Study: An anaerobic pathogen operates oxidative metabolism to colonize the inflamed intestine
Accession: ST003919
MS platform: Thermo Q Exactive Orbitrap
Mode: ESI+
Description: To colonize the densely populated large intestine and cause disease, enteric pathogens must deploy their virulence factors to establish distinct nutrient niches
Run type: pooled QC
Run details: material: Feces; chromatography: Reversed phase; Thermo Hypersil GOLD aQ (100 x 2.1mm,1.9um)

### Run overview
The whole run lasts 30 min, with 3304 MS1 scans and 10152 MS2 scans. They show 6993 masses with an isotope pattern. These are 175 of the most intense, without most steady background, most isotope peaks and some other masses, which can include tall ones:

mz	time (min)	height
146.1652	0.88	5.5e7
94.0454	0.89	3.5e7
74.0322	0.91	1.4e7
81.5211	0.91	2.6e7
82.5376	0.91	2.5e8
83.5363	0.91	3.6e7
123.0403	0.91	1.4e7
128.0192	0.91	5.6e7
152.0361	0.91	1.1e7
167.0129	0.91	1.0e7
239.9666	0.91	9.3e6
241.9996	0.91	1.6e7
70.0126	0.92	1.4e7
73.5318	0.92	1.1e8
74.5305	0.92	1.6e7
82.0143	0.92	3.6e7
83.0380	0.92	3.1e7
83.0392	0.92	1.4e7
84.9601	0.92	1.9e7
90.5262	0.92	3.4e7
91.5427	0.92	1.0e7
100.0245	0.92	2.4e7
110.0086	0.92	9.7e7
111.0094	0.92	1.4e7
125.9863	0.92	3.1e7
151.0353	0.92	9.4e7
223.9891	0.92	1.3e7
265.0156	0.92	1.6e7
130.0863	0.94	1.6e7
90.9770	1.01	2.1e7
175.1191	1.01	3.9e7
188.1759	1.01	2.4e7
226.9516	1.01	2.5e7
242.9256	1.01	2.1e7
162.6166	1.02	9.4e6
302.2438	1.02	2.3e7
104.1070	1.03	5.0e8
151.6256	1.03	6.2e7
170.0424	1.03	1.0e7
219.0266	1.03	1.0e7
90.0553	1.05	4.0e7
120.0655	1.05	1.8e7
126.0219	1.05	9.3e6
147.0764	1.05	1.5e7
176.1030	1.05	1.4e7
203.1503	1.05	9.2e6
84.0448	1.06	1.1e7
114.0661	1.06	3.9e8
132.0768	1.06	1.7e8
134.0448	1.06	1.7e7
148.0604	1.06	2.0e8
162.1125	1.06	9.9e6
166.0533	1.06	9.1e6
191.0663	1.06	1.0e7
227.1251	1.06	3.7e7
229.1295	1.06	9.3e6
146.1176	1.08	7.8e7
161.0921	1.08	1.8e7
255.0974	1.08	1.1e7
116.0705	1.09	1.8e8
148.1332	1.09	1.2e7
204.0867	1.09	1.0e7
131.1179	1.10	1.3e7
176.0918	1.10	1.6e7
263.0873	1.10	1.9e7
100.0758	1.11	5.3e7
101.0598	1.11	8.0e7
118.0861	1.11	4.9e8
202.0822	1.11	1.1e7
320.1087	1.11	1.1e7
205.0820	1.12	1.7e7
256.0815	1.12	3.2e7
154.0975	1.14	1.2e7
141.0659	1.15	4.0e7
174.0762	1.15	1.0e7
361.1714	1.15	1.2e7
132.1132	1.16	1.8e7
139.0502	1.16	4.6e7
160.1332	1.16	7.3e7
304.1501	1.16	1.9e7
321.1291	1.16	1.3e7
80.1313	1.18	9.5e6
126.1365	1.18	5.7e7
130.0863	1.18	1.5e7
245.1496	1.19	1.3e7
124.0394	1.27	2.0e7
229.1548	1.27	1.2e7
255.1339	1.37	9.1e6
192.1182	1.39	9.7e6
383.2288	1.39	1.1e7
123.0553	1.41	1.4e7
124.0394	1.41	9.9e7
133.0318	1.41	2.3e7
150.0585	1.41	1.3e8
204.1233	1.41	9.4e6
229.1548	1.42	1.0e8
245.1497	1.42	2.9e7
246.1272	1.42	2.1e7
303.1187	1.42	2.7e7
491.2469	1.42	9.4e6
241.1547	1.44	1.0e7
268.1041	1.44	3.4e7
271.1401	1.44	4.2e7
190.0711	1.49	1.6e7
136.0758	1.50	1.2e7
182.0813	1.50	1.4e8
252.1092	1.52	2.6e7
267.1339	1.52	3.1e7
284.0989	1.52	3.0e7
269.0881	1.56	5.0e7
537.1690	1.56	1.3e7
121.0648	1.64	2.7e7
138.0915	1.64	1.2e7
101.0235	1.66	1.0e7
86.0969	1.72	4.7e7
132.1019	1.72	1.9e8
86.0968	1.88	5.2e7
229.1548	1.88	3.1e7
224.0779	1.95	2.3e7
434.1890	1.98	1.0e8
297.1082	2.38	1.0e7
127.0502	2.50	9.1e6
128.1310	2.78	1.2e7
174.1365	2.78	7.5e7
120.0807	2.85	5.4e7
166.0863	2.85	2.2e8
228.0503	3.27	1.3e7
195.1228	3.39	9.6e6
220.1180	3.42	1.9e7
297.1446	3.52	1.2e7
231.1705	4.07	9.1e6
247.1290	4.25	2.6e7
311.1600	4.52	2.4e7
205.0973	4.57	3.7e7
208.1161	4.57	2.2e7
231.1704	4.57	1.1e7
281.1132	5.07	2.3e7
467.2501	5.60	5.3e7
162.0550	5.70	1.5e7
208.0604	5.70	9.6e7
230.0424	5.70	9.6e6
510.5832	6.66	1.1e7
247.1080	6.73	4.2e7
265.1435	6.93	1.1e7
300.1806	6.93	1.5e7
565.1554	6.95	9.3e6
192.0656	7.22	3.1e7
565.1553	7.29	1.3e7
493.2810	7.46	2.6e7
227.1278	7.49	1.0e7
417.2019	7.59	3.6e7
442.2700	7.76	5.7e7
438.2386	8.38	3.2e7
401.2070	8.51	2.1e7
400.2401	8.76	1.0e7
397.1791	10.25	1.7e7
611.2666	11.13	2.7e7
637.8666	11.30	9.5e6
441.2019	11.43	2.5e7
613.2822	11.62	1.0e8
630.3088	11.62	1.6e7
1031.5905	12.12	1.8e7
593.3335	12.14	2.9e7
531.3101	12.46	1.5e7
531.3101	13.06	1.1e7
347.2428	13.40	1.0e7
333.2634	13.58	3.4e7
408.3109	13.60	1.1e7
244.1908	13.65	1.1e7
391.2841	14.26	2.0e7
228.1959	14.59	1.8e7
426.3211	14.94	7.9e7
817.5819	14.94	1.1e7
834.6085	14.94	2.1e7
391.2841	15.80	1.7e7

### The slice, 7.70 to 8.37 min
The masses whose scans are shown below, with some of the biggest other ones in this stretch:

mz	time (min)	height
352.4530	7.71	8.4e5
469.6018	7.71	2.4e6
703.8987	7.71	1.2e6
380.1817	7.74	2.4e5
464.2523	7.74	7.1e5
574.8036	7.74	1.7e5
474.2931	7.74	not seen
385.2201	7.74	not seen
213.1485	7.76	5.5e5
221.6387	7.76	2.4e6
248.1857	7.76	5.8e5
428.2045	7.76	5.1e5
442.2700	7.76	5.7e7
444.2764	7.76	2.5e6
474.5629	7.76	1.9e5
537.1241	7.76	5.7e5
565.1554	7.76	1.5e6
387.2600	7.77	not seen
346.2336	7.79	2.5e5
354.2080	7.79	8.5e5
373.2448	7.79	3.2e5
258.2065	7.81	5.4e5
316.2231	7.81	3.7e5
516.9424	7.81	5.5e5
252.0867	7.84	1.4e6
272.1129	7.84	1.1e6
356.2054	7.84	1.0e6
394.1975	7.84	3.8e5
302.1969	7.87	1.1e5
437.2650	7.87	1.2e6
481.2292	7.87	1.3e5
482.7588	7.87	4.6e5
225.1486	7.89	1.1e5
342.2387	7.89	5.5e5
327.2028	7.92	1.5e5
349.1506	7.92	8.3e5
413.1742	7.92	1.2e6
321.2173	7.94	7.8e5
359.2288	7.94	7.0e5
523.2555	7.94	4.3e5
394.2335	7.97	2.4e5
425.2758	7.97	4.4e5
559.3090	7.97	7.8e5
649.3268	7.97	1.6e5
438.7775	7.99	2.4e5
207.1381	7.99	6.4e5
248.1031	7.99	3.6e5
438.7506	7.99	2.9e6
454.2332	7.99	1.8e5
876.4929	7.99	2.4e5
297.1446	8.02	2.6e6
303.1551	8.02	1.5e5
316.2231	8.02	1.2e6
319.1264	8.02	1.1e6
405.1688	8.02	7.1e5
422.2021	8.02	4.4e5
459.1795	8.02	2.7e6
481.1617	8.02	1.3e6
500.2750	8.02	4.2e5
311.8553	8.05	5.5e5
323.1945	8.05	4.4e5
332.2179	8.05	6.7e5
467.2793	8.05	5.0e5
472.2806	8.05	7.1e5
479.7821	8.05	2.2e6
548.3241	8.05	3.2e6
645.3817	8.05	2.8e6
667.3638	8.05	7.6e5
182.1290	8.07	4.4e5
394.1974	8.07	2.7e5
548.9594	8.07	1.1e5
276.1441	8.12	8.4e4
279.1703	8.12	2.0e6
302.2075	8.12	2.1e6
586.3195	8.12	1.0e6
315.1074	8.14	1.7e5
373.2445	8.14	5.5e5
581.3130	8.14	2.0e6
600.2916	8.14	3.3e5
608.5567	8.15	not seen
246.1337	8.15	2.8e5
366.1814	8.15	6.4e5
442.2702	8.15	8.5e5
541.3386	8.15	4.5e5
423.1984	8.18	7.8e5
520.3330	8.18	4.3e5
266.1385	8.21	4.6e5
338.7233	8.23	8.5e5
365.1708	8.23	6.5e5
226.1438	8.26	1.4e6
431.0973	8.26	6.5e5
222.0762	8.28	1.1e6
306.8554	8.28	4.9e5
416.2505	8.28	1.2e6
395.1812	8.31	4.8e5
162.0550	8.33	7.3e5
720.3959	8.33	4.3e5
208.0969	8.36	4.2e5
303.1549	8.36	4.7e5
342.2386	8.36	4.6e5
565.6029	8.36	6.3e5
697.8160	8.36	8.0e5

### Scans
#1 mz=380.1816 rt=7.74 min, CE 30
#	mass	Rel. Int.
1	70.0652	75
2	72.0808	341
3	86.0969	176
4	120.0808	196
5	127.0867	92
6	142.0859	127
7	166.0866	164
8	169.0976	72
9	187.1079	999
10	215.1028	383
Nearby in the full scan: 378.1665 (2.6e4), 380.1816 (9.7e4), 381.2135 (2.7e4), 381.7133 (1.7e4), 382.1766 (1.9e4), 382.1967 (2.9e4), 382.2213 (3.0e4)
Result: Tentatively Asp-Val-Phe, CC(C)C(NC(=O)C(N)CC(=O)O)C(=O)NC(Cc1ccccc1)C(=O)O or a related isomer (C18H25N3O6, [M+H]+). Confidence 0.67. Class: Polypeptides.
Peaks: 70.0652: C4H8N+ | 72.0808: C4H10N+ | 86.0969: C5H12N+ | 120.0808: C8H10N+ | 127.0867: C6H11N2O+ | 142.0859: C7H12NO2+ | 166.0866: C9H12NO2+ | 169.0976: C8H13N2O2+ | 187.1079: C8H15N2O3+ (loss of C10H11NO3) | 215.1028: C9H15N2O4+ (loss of C9H11NO2)

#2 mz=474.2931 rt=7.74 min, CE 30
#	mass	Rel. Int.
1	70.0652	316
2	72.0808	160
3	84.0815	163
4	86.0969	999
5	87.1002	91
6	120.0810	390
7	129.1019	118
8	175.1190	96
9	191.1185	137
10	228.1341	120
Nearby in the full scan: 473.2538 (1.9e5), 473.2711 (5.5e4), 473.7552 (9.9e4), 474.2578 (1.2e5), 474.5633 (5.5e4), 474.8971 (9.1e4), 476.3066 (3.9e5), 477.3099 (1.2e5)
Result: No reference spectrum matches. Formula: undetermined. Fragments with one fitting formula: 129.1019 C6H13N2O+, 120.0810 C8H10N+, 86.0969 C5H12N+, 72.0808 C4H10N+, 70.0652 C4H8N+.

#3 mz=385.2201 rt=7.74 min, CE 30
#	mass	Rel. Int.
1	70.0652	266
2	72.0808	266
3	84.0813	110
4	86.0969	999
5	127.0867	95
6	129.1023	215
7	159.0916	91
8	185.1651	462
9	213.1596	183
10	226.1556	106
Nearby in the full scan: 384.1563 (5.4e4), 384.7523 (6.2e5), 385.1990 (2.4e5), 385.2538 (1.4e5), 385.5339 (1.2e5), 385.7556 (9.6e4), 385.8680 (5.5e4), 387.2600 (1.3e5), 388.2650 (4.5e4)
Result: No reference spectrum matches. Formula: undetermined. Fragments with one fitting formula: 159.0916 C10H11N2+, 129.1023 C6H13N2O+, 127.0867 C6H11N2O+, 86.0969 C5H12N+, 84.0813 C5H10N+, 72.0808 C4H10N+, 70.0652 C4H8N+.

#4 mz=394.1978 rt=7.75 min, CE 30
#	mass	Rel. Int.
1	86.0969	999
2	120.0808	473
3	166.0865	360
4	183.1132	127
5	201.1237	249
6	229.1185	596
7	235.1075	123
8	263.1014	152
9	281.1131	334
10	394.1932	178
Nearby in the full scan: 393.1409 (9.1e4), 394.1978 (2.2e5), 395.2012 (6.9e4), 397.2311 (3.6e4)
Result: Likely formula C19H27N3O6 ([M+H]+, ion C19H28N3O6+). Confidence 0.99.
Peaks: 86.0969: C5H12N+ | 120.0808: C8H10N+ | 166.0865: C9H12NO2+ | 183.1132: C9H15N2O2+ | 201.1237: C9H17N2O3+ (loss of C10H11NO3) | 229.1185: C10H17N2O4+ (loss of C9H11NO2) | 235.1075: C12H15N2O3+ (loss of C7H13NO3) | 281.1131: C13H17N2O5+ (loss of C6H11NO) | 394.1932: C19H28N3O6+ (precursor)

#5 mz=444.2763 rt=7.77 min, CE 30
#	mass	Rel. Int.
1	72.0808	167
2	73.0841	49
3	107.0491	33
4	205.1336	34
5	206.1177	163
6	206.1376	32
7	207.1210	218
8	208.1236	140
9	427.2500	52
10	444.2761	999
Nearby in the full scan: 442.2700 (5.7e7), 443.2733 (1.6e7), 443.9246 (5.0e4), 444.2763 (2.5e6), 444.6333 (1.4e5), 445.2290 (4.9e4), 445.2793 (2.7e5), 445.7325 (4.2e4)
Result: Best ion formula, uncertain: C25H36N3O4+. What was isolated is the M+2 isotope of that ion. Confidence 0.71.

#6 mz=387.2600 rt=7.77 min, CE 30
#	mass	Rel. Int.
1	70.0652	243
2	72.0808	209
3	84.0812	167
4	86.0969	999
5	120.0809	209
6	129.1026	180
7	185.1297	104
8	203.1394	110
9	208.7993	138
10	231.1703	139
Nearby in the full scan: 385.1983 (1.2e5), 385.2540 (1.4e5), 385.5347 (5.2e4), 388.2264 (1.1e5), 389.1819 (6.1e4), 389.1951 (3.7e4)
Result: Likely formula C18H34N4O5 ([M+H]+, ion C18H35N4O5+). Confidence 0.87.
Peaks: 70.0652: C4H8N+ | 72.0808: C4H10N+ | 84.0812: C5H10N+ | 86.0969: C5H12N+ | 120.0809: C8H10N+ | 129.1026: C6H13N2O+ | 203.1394: C9H19N2O3+ (loss of C9H16N2O2) | 231.1703: C11H23N2O3+ (loss of C7H12N2O2)
Structure candidates for C18H34N4O5 [M+H]+, most likely first: CCC(C)C(N)C(=O)NC(C)C(=O)NC(C)C(=O)NC(C(=O)O)C(C)CC (9%) | CCC(C)C(NC(=O)C(NC(=O)C(C)NC(=O)C(C)N)C(C)CC)C(=O)O (6%) | CCC(C)C(NC(=O)C(C)NC(=O)C(C)NC(=O)C(N)CC(C)C)C(=O)O (in silico) (3%) | other (82%)

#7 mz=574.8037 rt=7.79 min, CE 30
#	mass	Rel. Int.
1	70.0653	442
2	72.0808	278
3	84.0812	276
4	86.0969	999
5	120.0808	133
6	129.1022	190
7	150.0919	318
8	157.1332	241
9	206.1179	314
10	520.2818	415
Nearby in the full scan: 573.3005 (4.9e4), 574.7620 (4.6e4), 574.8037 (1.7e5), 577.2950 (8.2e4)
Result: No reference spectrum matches. Formula: undetermined. Fragments with one fitting formula: 157.1332 C8H17N2O+, 150.0919 C9H12NO+, 129.1022 C6H13N2O+, 120.0808 C8H10N+, 86.0969 C5H12N+, 84.0812 C5H10N+, 72.0808 C4H10N+, 70.0653 C4H8N+.

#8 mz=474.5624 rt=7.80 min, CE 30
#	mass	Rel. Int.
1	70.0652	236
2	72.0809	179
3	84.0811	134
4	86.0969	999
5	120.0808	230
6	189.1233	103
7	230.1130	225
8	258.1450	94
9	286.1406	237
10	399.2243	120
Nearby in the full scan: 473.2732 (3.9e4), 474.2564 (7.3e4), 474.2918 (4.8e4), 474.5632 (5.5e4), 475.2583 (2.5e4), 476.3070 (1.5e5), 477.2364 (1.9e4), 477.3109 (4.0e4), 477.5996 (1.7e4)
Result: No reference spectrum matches. Formula: undetermined. Fragments with one fitting formula: 120.0808 C8H10N+, 86.0969 C5H12N+, 84.0811 C5H10N+, 72.0809 C4H10N+, 70.0652 C4H8N+. The spectrum may be mixed.

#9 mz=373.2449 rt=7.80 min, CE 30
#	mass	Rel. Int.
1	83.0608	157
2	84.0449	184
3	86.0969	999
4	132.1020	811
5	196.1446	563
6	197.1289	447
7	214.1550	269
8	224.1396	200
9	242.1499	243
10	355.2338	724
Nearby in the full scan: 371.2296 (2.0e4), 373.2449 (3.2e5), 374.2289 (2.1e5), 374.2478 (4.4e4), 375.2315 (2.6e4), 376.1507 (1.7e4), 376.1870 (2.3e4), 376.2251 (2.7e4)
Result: Likely formula C17H32N4O5 ([M+H]+, ion C17H33N4O5+). Confidence 0.99.
Peaks: 83.0608: C4H7N2+ | 84.0449: C4H6NO+ | 86.0969: C5H12N+ | 132.1020: C6H14NO2+ | 196.1446: C10H18N3O+ (loss of C7H15NO4) | 197.1289: C10H17N2O2+ (loss of C7H16N2O3) | 214.1550: C10H20N3O2+ (loss of C7H13NO3) | 224.1396: C11H18N3O2+ (loss of C6H15NO3) | 242.1499: C11H20N3O3+ (loss of C6H13NO2) | 355.2338: C17H31N4O4+ (loss of H2O)
Structure candidates for C17H32N4O5 [M+H]+, most likely first: Gln-Ile-Leu, CCC(C)C(NC(=O)C(N)CCC(N)=O)C(=O)NC(CC(C)C)C(=O)O (8%) | Gln-Leu-Ile, CCC(C)C(NC(=O)C(CC(C)C)NC(=O)C(N)CCC(N)=O)C(=O)O (5%) | Gln-Leu-Leu, CC(C)CC(NC(=O)C(CC(C)C)NC(=O)C(N)CCC(N)=O)C(=O)O (5%) | other (82%)

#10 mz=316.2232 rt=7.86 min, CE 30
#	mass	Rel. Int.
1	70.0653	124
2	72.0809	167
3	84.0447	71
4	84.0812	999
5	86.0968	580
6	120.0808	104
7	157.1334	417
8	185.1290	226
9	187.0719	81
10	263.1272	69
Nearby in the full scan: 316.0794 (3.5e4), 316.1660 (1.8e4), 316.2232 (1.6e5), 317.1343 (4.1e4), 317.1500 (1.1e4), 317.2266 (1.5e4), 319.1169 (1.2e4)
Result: Tentatively Ala-Leu-Ile, CCC(C)C(NC(=O)C(CC(C)C)NC(=O)C(C)N)C(=O)O or a related isomer (C15H29N3O4, [M+H]+). Confidence 0.50.
Peaks: 70.0653: C4H8N+ | 72.0809: C4H10N+ | 84.0447: C4H6NO+ | 84.0812: C5H10N+ | 86.0968: C5H12N+ | 120.0808: C8H10N+ | 157.1334: C8H17N2O+ (loss of C7H13NO3) | 185.1290: C9H17N2O2+ (loss of C6H13NO2) | 187.0719: C7H11N2O4+ (loss of C8H19N)

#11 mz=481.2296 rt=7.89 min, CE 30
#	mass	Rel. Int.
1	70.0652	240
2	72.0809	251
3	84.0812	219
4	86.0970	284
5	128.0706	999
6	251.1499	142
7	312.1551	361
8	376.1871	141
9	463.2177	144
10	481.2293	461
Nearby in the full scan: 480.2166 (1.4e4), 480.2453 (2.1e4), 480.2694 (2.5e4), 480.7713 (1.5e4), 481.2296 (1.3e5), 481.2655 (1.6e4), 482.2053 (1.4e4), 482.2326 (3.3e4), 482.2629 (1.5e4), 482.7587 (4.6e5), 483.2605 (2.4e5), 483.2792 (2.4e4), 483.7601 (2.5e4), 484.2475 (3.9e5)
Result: Best ion formula, uncertain: C22H33N4O8+. Confidence 0.63.
Peaks: 70.0652: C4H8N+ | 72.0809: C4H10N+ | 84.0812: C5H10N+ | 86.0970: C5H12N+ | 128.0706: C6H10NO2+ | 312.1551: C14H22N3O5+ (loss of C8H11NO3) | 376.1871: C19H26N3O5+ (loss of C3H7NO3) | 463.2177: C22H31N4O7+ (loss of H2O) | 481.2293: C22H33N4O8+ (precursor)

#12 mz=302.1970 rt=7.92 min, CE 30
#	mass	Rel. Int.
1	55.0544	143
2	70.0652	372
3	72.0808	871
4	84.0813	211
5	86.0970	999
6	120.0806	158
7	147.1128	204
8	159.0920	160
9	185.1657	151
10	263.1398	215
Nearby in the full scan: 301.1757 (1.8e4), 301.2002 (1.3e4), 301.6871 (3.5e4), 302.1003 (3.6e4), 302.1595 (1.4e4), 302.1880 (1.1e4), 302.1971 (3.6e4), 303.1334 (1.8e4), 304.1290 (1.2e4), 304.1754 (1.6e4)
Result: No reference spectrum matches. Ranked ion formulas (unconfirmed): C15H28NO5+ 0.33; C16H32NS2+ 0.09. Fragments with one fitting formula: 159.0920 C10H11N2+, 86.0970 C5H12N+, 84.0813 C5H10N+, 72.0808 C4H10N+, 70.0652 C4H8N+, 55.0544 C4H7+. The spectrum may be mixed.

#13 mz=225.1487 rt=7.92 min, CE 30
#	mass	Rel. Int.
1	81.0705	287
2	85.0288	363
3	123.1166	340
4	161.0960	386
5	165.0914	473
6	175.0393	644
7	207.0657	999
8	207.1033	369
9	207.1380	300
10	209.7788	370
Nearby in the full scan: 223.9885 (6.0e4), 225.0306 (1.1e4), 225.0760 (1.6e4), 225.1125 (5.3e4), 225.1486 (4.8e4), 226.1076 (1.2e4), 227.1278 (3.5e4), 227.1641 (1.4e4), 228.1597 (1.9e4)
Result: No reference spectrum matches. Formula: undetermined. Losses from the precursor: H2O to 207.1380. Fragments with one fitting formula: 165.0914 C10H13O2+, 123.1166 C9H15+, 85.0288 C4H5O2+. The spectrum may be mixed.

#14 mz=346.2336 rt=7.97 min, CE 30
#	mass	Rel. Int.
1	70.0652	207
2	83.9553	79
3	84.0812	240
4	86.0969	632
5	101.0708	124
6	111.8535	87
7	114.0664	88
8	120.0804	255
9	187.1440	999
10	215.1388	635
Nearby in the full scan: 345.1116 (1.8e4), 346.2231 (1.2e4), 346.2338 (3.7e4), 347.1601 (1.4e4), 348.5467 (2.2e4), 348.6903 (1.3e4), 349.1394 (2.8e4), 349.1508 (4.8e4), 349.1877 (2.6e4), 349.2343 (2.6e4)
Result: Likely formula C16H31N3O5 ([M+H]+, ion C16H32N3O5+). Confidence 0.95. Class: Polypeptides.
Peaks: 70.0652: C4H8N+ | 84.0812: C5H10N+ | 86.0969: C5H12N+ | 101.0708: C4H9N2O+ | 114.0664: C4H8N3O+ | 120.0804: C8H10N+ | 187.1440: C9H19N2O2+ (loss of C7H13NO3) | 215.1388: C10H19N2O3+ (loss of C6H13NO2)
Structure candidates for C16H31N3O5 [M+H]+, most likely first: Thr-Ile-Ile, CCC(C)C(NC(=O)C(NC(=O)C(N)C(C)O)C(C)CC)C(=O)O (18%) | Thr-Leu-Ile, CCC(C)C(NC(=O)C(CC(C)C)NC(=O)C(N)C(C)O)C(=O)O (5%) | Thr-Ile-Leu, CCC(C)C(NC(=O)C(N)C(C)O)C(=O)NC(CC(C)C)C(=O)O (4%) | other (73%)

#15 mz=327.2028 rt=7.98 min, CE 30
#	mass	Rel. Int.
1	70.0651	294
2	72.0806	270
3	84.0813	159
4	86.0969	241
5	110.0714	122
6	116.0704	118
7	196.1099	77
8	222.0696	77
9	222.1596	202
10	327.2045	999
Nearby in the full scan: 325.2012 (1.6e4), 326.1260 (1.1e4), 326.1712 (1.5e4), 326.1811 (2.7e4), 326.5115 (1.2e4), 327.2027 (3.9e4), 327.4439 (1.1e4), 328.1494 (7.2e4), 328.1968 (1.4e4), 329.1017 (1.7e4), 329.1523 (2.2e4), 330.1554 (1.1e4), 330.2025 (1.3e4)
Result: Best ion formula, uncertain: C15H27N4O4+. Confidence 0.88.
Peaks: 70.0651: C4H8N+ | 72.0806: C4H10N+ | 84.0813: C5H10N+ | 86.0969: C5H12N+ | 110.0714: C5H8N3+ | 116.0704: C5H10NO2+ | 196.1099: C11H16O3+• | 222.1596: C12H20N3O+ (loss of C3H7NO3) | 327.2045: C15H27N4O4+ (precursor)

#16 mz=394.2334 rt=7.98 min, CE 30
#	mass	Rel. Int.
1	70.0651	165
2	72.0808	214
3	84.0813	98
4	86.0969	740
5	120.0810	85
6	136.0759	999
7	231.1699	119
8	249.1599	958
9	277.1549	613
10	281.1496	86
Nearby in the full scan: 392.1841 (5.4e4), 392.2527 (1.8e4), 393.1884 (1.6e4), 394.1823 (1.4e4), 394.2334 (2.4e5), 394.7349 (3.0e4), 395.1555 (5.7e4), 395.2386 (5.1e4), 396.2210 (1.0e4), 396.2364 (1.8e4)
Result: Tentatively Tyr-Leu-Val, CC(C)CC(NC(=O)C(N)Cc1ccc(O)cc1)C(=O)NC(C(=O)O)C(C)C or a related isomer (C20H31N3O5, [M+H]+). Confidence 0.52. Class: Carboxylic acids and derivatives.
Peaks: 70.0651: C4H8N+ | 72.0808: C4H10N+ | 84.0813: C5H10N+ | 86.0969: C5H12N+ | 120.0810: C8H10N+ | 136.0759: C8H10NO+ | 231.1699: C11H23N2O3+ (loss of C9H9NO2) | 249.1599: C14H21N2O2+ (loss of C6H11NO3) | 277.1549: C15H21N2O3+ (loss of C5H11NO2) | 281.1496: C14H21N2O4+ (loss of C6H11NO)
Structure candidates for C20H31N3O5 [M+H]+, most likely first: Tyr-Leu-Val, CC(C)CC(NC(=O)C(N)Cc1ccc(O)cc1)C(=O)NC(C(=O)O)C(C)C (35%) | Tyr-Ile-Val, CCC(C)C(NC(=O)C(N)Cc1ccc(O)cc1)C(=O)NC(C(=O)O)C(C)C (5%) | Tyr-Val-Leu, CC(C)CC(NC(=O)C(NC(=O)C(N)Cc1ccc(O)cc1)C(C)C)C(=O)O (4%) | other (56%)

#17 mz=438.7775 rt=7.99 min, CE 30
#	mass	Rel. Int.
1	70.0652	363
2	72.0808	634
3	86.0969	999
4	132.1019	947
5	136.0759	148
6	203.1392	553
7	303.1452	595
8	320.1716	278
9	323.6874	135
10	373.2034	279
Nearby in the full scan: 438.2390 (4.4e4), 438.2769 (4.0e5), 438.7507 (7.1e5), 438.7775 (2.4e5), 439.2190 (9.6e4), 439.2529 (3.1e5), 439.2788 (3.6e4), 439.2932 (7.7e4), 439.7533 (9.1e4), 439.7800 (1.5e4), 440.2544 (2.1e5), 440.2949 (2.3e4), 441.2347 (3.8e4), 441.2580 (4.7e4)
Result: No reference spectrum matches. Formula: undetermined. Fragments with one fitting formula: 136.0759 C8H10NO+, 132.1019 C6H14NO2+, 86.0969 C5H12N+, 72.0808 C4H10N+, 70.0652 C4H8N+. The spectrum may be mixed.

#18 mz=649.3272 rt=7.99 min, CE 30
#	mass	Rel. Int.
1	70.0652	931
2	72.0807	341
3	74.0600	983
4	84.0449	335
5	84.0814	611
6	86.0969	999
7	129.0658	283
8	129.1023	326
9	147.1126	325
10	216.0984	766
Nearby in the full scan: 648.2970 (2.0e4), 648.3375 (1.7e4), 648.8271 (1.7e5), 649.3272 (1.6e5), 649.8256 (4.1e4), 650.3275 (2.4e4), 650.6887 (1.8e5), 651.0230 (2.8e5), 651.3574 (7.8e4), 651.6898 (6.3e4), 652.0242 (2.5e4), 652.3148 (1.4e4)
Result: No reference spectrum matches. Ranked ion formulas (unconfirmed): C38H47F2N2O3S+ 0.33. Fragments with one fitting formula: 147.1126 C6H15N2O2+, 129.1023 C6H13N2O+, 129.0658 C5H9N2O2+, 86.0969 C5H12N+, 84.0814 C5H10N+, 84.0449 C4H6NO+, 74.0600 C3H8NO+, 72.0807 C4H10N+, 70.0652 C4H8N+. The spectrum may be mixed.

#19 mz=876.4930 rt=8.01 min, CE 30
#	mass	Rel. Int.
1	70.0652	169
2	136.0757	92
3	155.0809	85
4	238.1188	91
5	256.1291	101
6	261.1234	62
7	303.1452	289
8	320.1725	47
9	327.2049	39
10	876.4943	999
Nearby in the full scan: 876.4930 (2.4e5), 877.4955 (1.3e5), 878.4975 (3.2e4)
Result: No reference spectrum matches. Formula: undetermined. Fragments with one fitting formula: 136.0757 C8H10NO+, 70.0652 C4H8N+.

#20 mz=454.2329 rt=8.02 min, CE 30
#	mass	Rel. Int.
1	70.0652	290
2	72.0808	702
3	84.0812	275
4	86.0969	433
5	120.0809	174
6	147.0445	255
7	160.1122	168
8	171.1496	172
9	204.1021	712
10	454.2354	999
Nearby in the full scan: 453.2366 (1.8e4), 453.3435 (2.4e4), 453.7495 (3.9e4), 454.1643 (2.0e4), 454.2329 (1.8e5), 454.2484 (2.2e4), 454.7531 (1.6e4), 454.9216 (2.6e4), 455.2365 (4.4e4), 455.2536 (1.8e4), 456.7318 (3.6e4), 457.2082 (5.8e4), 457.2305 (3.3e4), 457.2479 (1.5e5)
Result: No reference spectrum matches. Ranked ion formulas (unconfirmed): C25H32N3O5+ 0.55. If right, neutral C25H31N3O5, [M+H]+. Under C25H32N3O5+: assigned ions: 204.1021 C12H14NO2+, 171.1496 C9H19N2O+, 160.1122 C11H14N+, 147.0445 C9H7O2+, 120.0809 C8H10N+, 86.0969 C5H12N+, 84.0812 C5H10N+, 72.0808 C4H10N+, 70.0652 C4H8N+.

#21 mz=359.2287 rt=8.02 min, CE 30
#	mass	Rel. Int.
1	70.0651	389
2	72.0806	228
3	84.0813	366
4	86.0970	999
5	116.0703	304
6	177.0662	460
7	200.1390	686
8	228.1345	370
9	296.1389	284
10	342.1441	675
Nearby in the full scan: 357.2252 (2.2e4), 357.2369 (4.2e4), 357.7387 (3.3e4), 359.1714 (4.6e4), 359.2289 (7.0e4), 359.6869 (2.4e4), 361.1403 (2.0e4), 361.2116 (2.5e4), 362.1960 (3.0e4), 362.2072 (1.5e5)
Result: Tentatively Asn-Leu-Ile, CCC(C)C(NC(=O)C(CC(C)C)NC(=O)C(N)CC(N)=O)C(=O)O or a related isomer (C16H30N4O5, [M+H]+). Confidence 0.51. Class: Polypeptides. A better scan would help confirm this. The spectrum may be mixed.
Peaks: 70.0651: C4H8N+ | 72.0806: C4H10N+ | 84.0813: C5H10N+ | 86.0970: C5H12N+ | 116.0703: C5H10NO2+ | 177.0662: C9H9N2O2+ | 200.1390: C9H18N3O2+ (loss of C7H13NO3) | 228.1345: C10H18N3O3+ (loss of C6H13NO2)

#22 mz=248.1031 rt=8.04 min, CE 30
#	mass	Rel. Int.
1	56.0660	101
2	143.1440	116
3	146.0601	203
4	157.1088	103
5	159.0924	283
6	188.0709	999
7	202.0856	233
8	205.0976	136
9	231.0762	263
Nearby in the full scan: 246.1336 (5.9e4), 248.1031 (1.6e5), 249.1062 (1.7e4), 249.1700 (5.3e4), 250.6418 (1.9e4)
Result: [M+H]+ of C12H13N3O3, probably 2-(carbamoylamino)-3-(1H-indol-3-yl)propanoic acid, NC(=O)NC(Cc1c[nH]c2ccccc12)C(=O)O. Confidence 0.73. Class: Carboxylic acids and derivatives.
Peaks: 146.0601: C9H8NO+ (loss of C3H6N2O2) | 159.0924: C10H11N2+ tryptophan immonium | 188.0709: C11H10NO2+ (*C(Cc1c[nH]c2ccccc12)C(=O)O) | 205.0976: C11H13N2O2+ (loss of HNCO) | 231.0762: C12H11N2O3+ (loss of NH3)
Structure candidates for C12H13N3O3 [M+H]+, most likely first: 2-(carbamoylamino)-3-(1H-indol-3-yl)propanoic acid, NC(=O)NC(Cc1c[nH]c2ccccc12)C(=O)O (73%) | other (27%)

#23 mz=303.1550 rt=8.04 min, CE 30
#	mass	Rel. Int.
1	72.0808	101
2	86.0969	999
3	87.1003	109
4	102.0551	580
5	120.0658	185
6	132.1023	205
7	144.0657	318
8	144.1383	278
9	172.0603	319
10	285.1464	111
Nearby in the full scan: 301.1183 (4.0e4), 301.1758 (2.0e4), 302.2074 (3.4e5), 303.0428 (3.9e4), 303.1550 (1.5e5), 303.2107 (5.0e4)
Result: Likely formula C13H22N2O6 ([M+H]+, ion C13H23N2O6+). Confidence 0.80. Class: Carboxylic acids and derivatives.
Peaks: 72.0808: C4H10N+ | 86.0969: C5H12N+ | 102.0551: C4H8NO2+ | 120.0658: C4H10NO3+ (loss of C9H13NO3) | 132.1023: C6H14NO2+ (loss of C7H9NO4) | 144.0657: C6H10NO3+ (loss of C7H13NO3) | 144.1383: C8H18NO+ (loss of C5H5NO5) | 172.0603: C7H10NO4+ (loss of C6H13NO2)

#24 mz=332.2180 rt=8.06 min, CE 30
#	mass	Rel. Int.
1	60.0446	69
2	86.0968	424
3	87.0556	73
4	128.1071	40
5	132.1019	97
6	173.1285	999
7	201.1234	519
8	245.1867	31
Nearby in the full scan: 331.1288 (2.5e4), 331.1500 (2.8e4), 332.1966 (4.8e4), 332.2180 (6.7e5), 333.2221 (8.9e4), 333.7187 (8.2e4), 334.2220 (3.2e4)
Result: Likely formula C15H29N3O5 ([M+H]+, ion C15H30N3O5+). Confidence 1.00. Class: Carboxylic acids and derivatives.
Peaks: 60.0446: C2H6NO+ | 86.0968: C5H12N+ | 87.0556: C3H7N2O+ | 132.1019: C6H14NO2+ | 173.1285: C8H17N2O2+ (loss of C7H13NO3) | 201.1234: C9H17N2O3+ (loss of C6H13NO2)
Structure candidates for C15H29N3O5 [M+H]+, most likely first: Ser-Ile-Ile, CCC(C)C(NC(=O)C(NC(=O)C(N)CO)C(C)CC)C(=O)O (16%) | Ser-Ile-Leu, CCC(C)C(NC(=O)C(N)CO)C(=O)NC(CC(C)C)C(=O)O (10%) | Ser-Leu-Leu, CC(C)CC(NC(=O)C(CC(C)C)NC(=O)C(N)CO)C(=O)O (4%) | Ser-Leu-Ile, CCC(C)C(NC(=O)C(CC(C)C)NC(=O)C(N)CO)C(=O)O (4%) | other (66%)

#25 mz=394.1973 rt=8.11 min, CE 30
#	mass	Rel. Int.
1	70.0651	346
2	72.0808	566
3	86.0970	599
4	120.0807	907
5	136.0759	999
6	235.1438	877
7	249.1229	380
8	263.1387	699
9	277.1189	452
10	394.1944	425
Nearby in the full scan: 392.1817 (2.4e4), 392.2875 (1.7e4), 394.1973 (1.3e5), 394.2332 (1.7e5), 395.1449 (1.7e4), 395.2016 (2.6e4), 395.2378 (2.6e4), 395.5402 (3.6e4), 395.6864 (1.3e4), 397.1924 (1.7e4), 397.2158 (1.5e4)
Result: Likely formula C19H27N3O6 ([M+H]+, ion C19H28N3O6+). Confidence 0.97. The spectrum may be mixed.
Peaks: 70.0651: C4H8N+ | 72.0808: C4H10N+ | 86.0970: C5H12N+ | 120.0807: C8H10N+ | 136.0759: C8H10NO+ | 235.1438: C13H19N2O2+ (loss of C6H9NO4) | 249.1229: C13H17N2O3+ (loss of C6H11NO3) | 263.1387: C14H19N2O3+ (loss of C5H9NO3) | 277.1189: C14H17N2O4+ (loss of C5H11NO2) | 394.1944: C19H28N3O6+ (precursor)
Structure candidates for C19H27N3O6 [M+H]+, most likely first: Phe-Glu-Val, CC(C)C(NC(=O)C(CCC(=O)O)NC(=O)C(N)Cc1ccccc1)C(=O)O (16%) | other (84%)

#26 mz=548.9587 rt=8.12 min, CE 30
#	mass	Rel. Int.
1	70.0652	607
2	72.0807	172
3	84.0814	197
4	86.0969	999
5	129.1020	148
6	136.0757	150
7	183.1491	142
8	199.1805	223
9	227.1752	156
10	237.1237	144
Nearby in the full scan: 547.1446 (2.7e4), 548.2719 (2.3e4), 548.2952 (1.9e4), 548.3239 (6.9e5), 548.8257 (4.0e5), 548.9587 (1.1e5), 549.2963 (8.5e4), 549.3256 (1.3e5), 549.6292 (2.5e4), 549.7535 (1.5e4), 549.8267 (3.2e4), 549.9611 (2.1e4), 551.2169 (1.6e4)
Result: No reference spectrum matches. Formula: undetermined. Fragments with one fitting formula: 136.0757 C8H10NO+, 129.1020 C6H13N2O+, 86.0969 C5H12N+, 84.0814 C5H10N+, 72.0807 C4H10N+, 70.0652 C4H8N+. The spectrum may be mixed.

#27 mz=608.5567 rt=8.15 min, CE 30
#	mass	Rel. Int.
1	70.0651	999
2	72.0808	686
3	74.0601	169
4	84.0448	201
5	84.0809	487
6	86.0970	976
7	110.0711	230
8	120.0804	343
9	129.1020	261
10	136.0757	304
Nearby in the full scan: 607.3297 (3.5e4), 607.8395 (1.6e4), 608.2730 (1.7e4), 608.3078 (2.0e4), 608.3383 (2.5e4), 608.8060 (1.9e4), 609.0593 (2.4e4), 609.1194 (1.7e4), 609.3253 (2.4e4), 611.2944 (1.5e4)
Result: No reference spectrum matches. Formula: undetermined. Fragments with one fitting formula: 136.0757 C8H10NO+, 129.1020 C6H13N2O+, 120.0804 C8H10N+, 110.0711 C5H8N3+, 86.0970 C5H12N+, 84.0809 C5H10N+, 84.0448 C4H6NO+, 74.0601 C3H8NO+, 72.0808 C4H10N+, 70.0651 C4H8N+.

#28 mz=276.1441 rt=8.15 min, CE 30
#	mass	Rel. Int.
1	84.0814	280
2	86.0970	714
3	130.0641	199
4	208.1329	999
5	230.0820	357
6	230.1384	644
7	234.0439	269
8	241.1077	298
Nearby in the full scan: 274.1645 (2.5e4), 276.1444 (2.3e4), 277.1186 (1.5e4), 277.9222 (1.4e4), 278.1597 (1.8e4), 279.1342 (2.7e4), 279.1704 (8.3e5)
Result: Best ion formula, uncertain: C12H22NO6+. Confidence 0.78. Class: Carboxylic acids and derivatives.
Peaks: 84.0814: C5H10N+ (loss of C7H12O6) | 86.0970: C5H12N+ (loss of C7H10O6) | 230.1384: C11H20NO4+ (loss of CH2O2) | 241.1077: C12H17O5+ (loss of H2O + NH3)

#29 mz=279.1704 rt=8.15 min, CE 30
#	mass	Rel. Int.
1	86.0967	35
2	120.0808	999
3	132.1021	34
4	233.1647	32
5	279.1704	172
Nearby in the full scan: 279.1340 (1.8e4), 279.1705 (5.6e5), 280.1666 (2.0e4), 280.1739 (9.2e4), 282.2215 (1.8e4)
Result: Tentatively H-Phe-Leu-OH, CC(C)CC(NC(=O)C(N)Cc1ccccc1)C(=O)O or a related isomer (C15H22N2O3, [M+H]+). Confidence 0.55. Class: Carboxylic acids and derivatives.
Peaks: 120.0808: C8H10N+ (loss of C7H13NO3) | 279.1704: C15H23N2O3+ (precursor)

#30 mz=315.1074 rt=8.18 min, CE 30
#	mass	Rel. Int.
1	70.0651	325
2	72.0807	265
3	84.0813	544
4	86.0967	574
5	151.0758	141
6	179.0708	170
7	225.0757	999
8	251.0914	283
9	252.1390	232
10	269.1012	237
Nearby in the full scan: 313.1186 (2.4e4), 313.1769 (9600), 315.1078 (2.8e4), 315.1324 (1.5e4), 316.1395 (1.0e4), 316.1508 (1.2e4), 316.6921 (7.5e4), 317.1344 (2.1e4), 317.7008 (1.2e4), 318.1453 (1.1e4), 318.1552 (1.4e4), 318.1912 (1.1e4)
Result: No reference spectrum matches. Formula: undetermined. Losses from the precursor: CH2O2 to 269.1012, CH2O2 + H2O to 251.0914. Fragments with one fitting formula: 151.0758 C9H11O2+, 86.0967 C5H12N+, 84.0813 C5H10N+, 72.0807 C4H10N+, 70.0651 C4H8N+.

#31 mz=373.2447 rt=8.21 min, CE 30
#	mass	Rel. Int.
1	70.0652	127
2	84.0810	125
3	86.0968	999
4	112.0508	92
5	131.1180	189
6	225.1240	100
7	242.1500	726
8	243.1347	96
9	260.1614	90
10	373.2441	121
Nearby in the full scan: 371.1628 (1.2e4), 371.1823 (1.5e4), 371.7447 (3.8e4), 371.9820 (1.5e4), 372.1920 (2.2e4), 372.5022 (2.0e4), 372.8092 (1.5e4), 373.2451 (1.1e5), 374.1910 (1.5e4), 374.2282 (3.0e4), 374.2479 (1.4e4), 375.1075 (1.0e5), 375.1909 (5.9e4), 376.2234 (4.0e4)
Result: Tentatively Gln-Leu-Ile, CCC(C)C(NC(=O)C(CC(C)C)NC(=O)C(N)CCC(N)=O)C(=O)O or a related isomer (C17H32N4O5, [M+H]+). Confidence 0.51.
Peaks: 70.0652: C4H8N+ | 84.0810: C5H10N+ | 86.0968: C5H12N+ | 112.0508: C4H6N3O+ | 131.1180: C6H15N2O+ | 225.1240: C11H17N2O3+ (loss of C6H16N2O2) | 242.1500: C11H20N3O3+ (loss of C6H13NO2) | 243.1347: C11H19N2O4+ (loss of C6H14N2O) | 260.1614: C11H22N3O4+ (loss of C6H11NO) | 373.2441: C17H33N4O5+ (precursor)

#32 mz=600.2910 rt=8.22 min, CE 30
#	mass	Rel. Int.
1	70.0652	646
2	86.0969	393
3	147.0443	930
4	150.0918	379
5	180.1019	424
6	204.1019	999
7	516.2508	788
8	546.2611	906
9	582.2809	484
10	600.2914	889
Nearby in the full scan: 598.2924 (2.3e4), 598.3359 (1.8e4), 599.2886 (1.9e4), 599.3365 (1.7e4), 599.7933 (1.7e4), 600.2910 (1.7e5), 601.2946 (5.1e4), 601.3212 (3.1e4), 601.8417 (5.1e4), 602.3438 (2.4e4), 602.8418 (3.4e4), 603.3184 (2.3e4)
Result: Likely formula C31H41N3O9 ([M+H]+, ion C31H42N3O9+). Confidence 0.92.
Peaks: 70.0652: C4H8N+ | 86.0969: C5H12N+ | 147.0443: C9H7O2+ | 150.0918: C9H12NO+ | 180.1019: C10H14NO2+ | 204.1019: C12H14NO2+ | 516.2508: C30H34N3O5+ | 546.2611: C31H36N3O6+ (loss of 3 H2O) | 582.2809: C31H40N3O8+ (loss of H2O) | 600.2914: C31H42N3O9+ (precursor)
Structure candidates for C31H41N3O9 [M+H]+, most likely first: O=C(C=Cc1ccc(O)cc1)NCCCN(CCCCNCC(=O)C(O)C(O)C(O)CO)C(=O)C=Cc1ccc(O)cc1 (in silico) (14%) | other (86%)

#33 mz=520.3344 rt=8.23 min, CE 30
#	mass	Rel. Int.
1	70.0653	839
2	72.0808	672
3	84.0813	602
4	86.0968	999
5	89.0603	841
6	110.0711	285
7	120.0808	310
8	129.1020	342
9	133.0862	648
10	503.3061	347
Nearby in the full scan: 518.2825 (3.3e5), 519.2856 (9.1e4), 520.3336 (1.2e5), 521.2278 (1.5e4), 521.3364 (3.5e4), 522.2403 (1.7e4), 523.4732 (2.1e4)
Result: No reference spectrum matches. Ranked ion formulas (unconfirmed): C23H46N5O8+ 0.74. Under C23H46N5O8+: peaks explained: 133.0862 C6H13O3+, 129.1020 C6H13N2O+, 120.0808 C8H10N+, 110.0711 C5H8N3+, 89.0603 C4H9O2+, 86.0968 C5H12N+, 84.0813 C5H10N+, 72.0808 C4H10N+, 70.0653 C4H8N+.

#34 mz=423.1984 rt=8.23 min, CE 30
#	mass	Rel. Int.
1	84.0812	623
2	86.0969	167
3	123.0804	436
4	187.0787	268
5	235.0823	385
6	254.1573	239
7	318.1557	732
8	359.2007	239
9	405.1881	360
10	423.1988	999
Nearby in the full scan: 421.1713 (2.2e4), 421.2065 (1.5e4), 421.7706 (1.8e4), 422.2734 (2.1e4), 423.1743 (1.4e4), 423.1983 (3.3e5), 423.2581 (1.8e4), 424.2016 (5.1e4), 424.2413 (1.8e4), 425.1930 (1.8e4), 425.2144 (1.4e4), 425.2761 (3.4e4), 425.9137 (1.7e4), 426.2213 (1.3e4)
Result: Likely formula C18H34N2O5S2 ([M+H]+, ion C18H35N2O5S2+). Confidence 0.80. Class: Carboxylic acids and derivatives.
Peaks: 84.0812: C5H10N+ | 86.0969: C5H12N+ | 123.0804: C8H11O+ | 187.0787: C9H15O2S+ | 235.0823: C10H19O2S2+ (loss of C8H16N2O3) | 254.1573: C14H24NOS+ (loss of C4H11NO4S) | 318.1557: C15H28NO2S2+ (loss of C3H7NO3) | 359.2007: C17H31N2O4S+ (loss of CH4OS) | 405.1881: C18H33N2O4S2+ (loss of H2O) | 423.1988: C18H35N2O5S2+ (precursor)

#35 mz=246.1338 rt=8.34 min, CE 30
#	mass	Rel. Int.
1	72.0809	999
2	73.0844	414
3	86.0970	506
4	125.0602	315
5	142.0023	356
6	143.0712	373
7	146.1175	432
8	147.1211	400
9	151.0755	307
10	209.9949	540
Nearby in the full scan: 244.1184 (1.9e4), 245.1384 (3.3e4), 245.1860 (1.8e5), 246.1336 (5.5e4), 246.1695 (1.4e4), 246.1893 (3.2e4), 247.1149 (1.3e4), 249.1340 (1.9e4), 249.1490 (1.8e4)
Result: Best ion formula, uncertain: C11H20NO5+. Confidence 0.74.
Peaks: 72.0809: C4H10N+ (loss of C7H10O5) | 86.0970: C5H12N+ (loss of C6H8O5) | 125.0602: C7H9O2+ (loss of C4H11NO3) | 143.0712: C7H11O3+ (loss of C4H9NO2) | 146.1175: C7H16NO2+ (loss of C4H4O3) | 151.0755: C9H11O2+

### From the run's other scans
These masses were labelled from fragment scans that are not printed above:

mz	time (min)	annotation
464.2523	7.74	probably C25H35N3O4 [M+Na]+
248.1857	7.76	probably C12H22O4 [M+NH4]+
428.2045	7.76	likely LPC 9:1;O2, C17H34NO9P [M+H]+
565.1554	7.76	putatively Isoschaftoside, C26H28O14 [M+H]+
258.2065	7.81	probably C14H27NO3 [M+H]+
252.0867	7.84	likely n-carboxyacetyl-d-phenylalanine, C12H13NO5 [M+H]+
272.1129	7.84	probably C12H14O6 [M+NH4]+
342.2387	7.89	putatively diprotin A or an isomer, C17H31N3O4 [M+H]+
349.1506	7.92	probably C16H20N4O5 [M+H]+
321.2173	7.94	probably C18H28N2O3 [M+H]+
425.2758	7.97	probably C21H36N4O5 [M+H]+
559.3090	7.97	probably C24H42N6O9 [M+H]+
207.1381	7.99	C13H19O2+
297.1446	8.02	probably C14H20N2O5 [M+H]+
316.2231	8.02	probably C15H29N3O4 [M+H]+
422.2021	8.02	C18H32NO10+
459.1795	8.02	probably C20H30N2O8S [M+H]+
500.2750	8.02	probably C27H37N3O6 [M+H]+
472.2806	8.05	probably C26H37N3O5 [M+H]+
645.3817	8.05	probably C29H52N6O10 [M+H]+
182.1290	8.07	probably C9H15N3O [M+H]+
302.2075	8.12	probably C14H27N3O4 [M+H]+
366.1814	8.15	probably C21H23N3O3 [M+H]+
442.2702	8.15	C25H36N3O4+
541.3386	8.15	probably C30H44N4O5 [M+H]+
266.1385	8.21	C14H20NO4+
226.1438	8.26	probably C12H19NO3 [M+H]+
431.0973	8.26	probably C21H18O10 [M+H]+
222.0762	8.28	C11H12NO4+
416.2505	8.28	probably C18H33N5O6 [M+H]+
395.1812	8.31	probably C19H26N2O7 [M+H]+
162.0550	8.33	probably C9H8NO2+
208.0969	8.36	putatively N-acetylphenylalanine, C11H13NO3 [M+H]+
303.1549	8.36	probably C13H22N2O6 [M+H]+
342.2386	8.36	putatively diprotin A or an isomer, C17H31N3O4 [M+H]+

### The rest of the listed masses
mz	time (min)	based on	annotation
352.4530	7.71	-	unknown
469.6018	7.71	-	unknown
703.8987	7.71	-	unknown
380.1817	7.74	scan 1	tentatively Asp-Val-Phe or an isomer, C18H25N3O6 [M+H]+
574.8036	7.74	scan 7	unknown
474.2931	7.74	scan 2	unknown
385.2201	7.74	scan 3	unknown
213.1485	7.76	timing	probably [M+H-H2O]+ of the molecule that gives 248.1857 (C12H22O4)
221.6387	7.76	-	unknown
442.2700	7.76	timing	probably [M+H]+ of the molecule that gives 464.2523 (C25H35N3O4)
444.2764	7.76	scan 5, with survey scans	probably an isotope peak of 442.2700
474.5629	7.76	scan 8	unknown
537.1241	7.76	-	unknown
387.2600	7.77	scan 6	probably C18H34N4O5 [M+H]+ (not in the survey scan, so doubtful)
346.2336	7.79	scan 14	probably C16H31N3O5 [M+H]+
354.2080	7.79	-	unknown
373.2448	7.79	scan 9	probably C17H32N4O5 [M+H]+
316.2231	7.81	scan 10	tentatively Ala-Leu-Ile or an isomer, C15H29N3O4 [M+H]+
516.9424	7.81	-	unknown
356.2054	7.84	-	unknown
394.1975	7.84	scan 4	probably C19H27N3O6 [M+H]+
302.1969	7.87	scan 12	unknown
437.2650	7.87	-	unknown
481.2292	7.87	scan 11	tentatively C22H33N4O8+
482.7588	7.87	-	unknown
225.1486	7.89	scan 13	unknown
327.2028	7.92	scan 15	tentatively C15H27N4O4+
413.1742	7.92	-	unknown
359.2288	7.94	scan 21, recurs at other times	tentatively Asn-Leu-Ile or an isomer, C16H30N4O5 [M+H]+ (the spectrum may be mixed) (perhaps background, or a peak's tail)
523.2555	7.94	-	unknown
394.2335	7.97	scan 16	tentatively Tyr-Leu-Val or an isomer, C20H31N3O5 [M+H]+
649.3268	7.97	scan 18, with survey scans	probably an isotope peak of 648.8269
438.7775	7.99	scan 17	unknown
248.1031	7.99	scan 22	likely 2-(carbamoylamino)-3-(1H-indol-3-yl)propanoic acid, C12H13N3O3 [M+H]+
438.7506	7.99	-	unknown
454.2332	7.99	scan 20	unknown
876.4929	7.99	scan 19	unknown
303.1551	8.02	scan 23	probably C13H22N2O6 [M+H]+
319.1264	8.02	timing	probably [M+Na]+ of the molecule that gives 297.1446 (C14H20N2O5)
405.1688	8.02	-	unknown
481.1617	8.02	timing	probably [M+Na]+ of the molecule that gives 459.1795 (C20H30N2O8S)
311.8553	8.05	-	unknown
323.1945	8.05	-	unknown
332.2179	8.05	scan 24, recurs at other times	probably C15H29N3O5 [M+H]+ (perhaps background, or a peak's tail)
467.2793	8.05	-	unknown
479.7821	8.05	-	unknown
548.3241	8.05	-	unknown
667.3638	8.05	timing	probably [M+Na]+ of the molecule that gives 645.3817 (C29H52N6O10)
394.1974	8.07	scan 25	probably C19H27N3O6 [M+H]+ (the spectrum may be mixed)
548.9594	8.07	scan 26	unknown
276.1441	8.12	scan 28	tentatively C12H22NO6+
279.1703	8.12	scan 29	tentatively H-Phe-Leu-OH or an isomer, C15H22N2O3 [M+H]+
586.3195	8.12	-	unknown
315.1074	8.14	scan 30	unknown
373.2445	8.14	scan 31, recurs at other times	tentatively Gln-Leu-Ile or an isomer, C17H32N4O5 [M+H]+ (perhaps background, or a peak's tail)
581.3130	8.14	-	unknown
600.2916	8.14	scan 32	probably C31H41N3O9 [M+H]+
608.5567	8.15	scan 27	unknown
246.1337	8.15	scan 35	tentatively C11H20NO5+
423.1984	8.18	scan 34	probably C18H34N2O5S2 [M+H]+
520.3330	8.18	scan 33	unknown
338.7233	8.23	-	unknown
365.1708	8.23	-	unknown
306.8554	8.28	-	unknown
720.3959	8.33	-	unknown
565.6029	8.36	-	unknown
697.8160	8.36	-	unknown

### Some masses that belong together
- At 7.74 min, 2 masses probably come from one molecule, C25H35N3O4: 464.2523 [M+Na]+ and 442.2700 [M+H]+.
- At 7.76 min, 2 masses probably come from one molecule, C12H22O4: 248.1857 [M+NH4]+ and 213.1485 [M+H-H2O]+.
- At 8.02 min, 2 masses probably come from one molecule, C20H30N2O8S: 459.1795 [M+H]+ and 481.1617 [M+Na]+.
- At 8.02 min, 2 masses probably come from one molecule, C14H20N2O5: 297.1446 [M+H]+ and 319.1264 [M+Na]+.
- At 8.05 min, 2 masses probably come from one molecule, C29H52N6O10: 645.3817 [M+H]+ and 667.3638 [M+Na]+.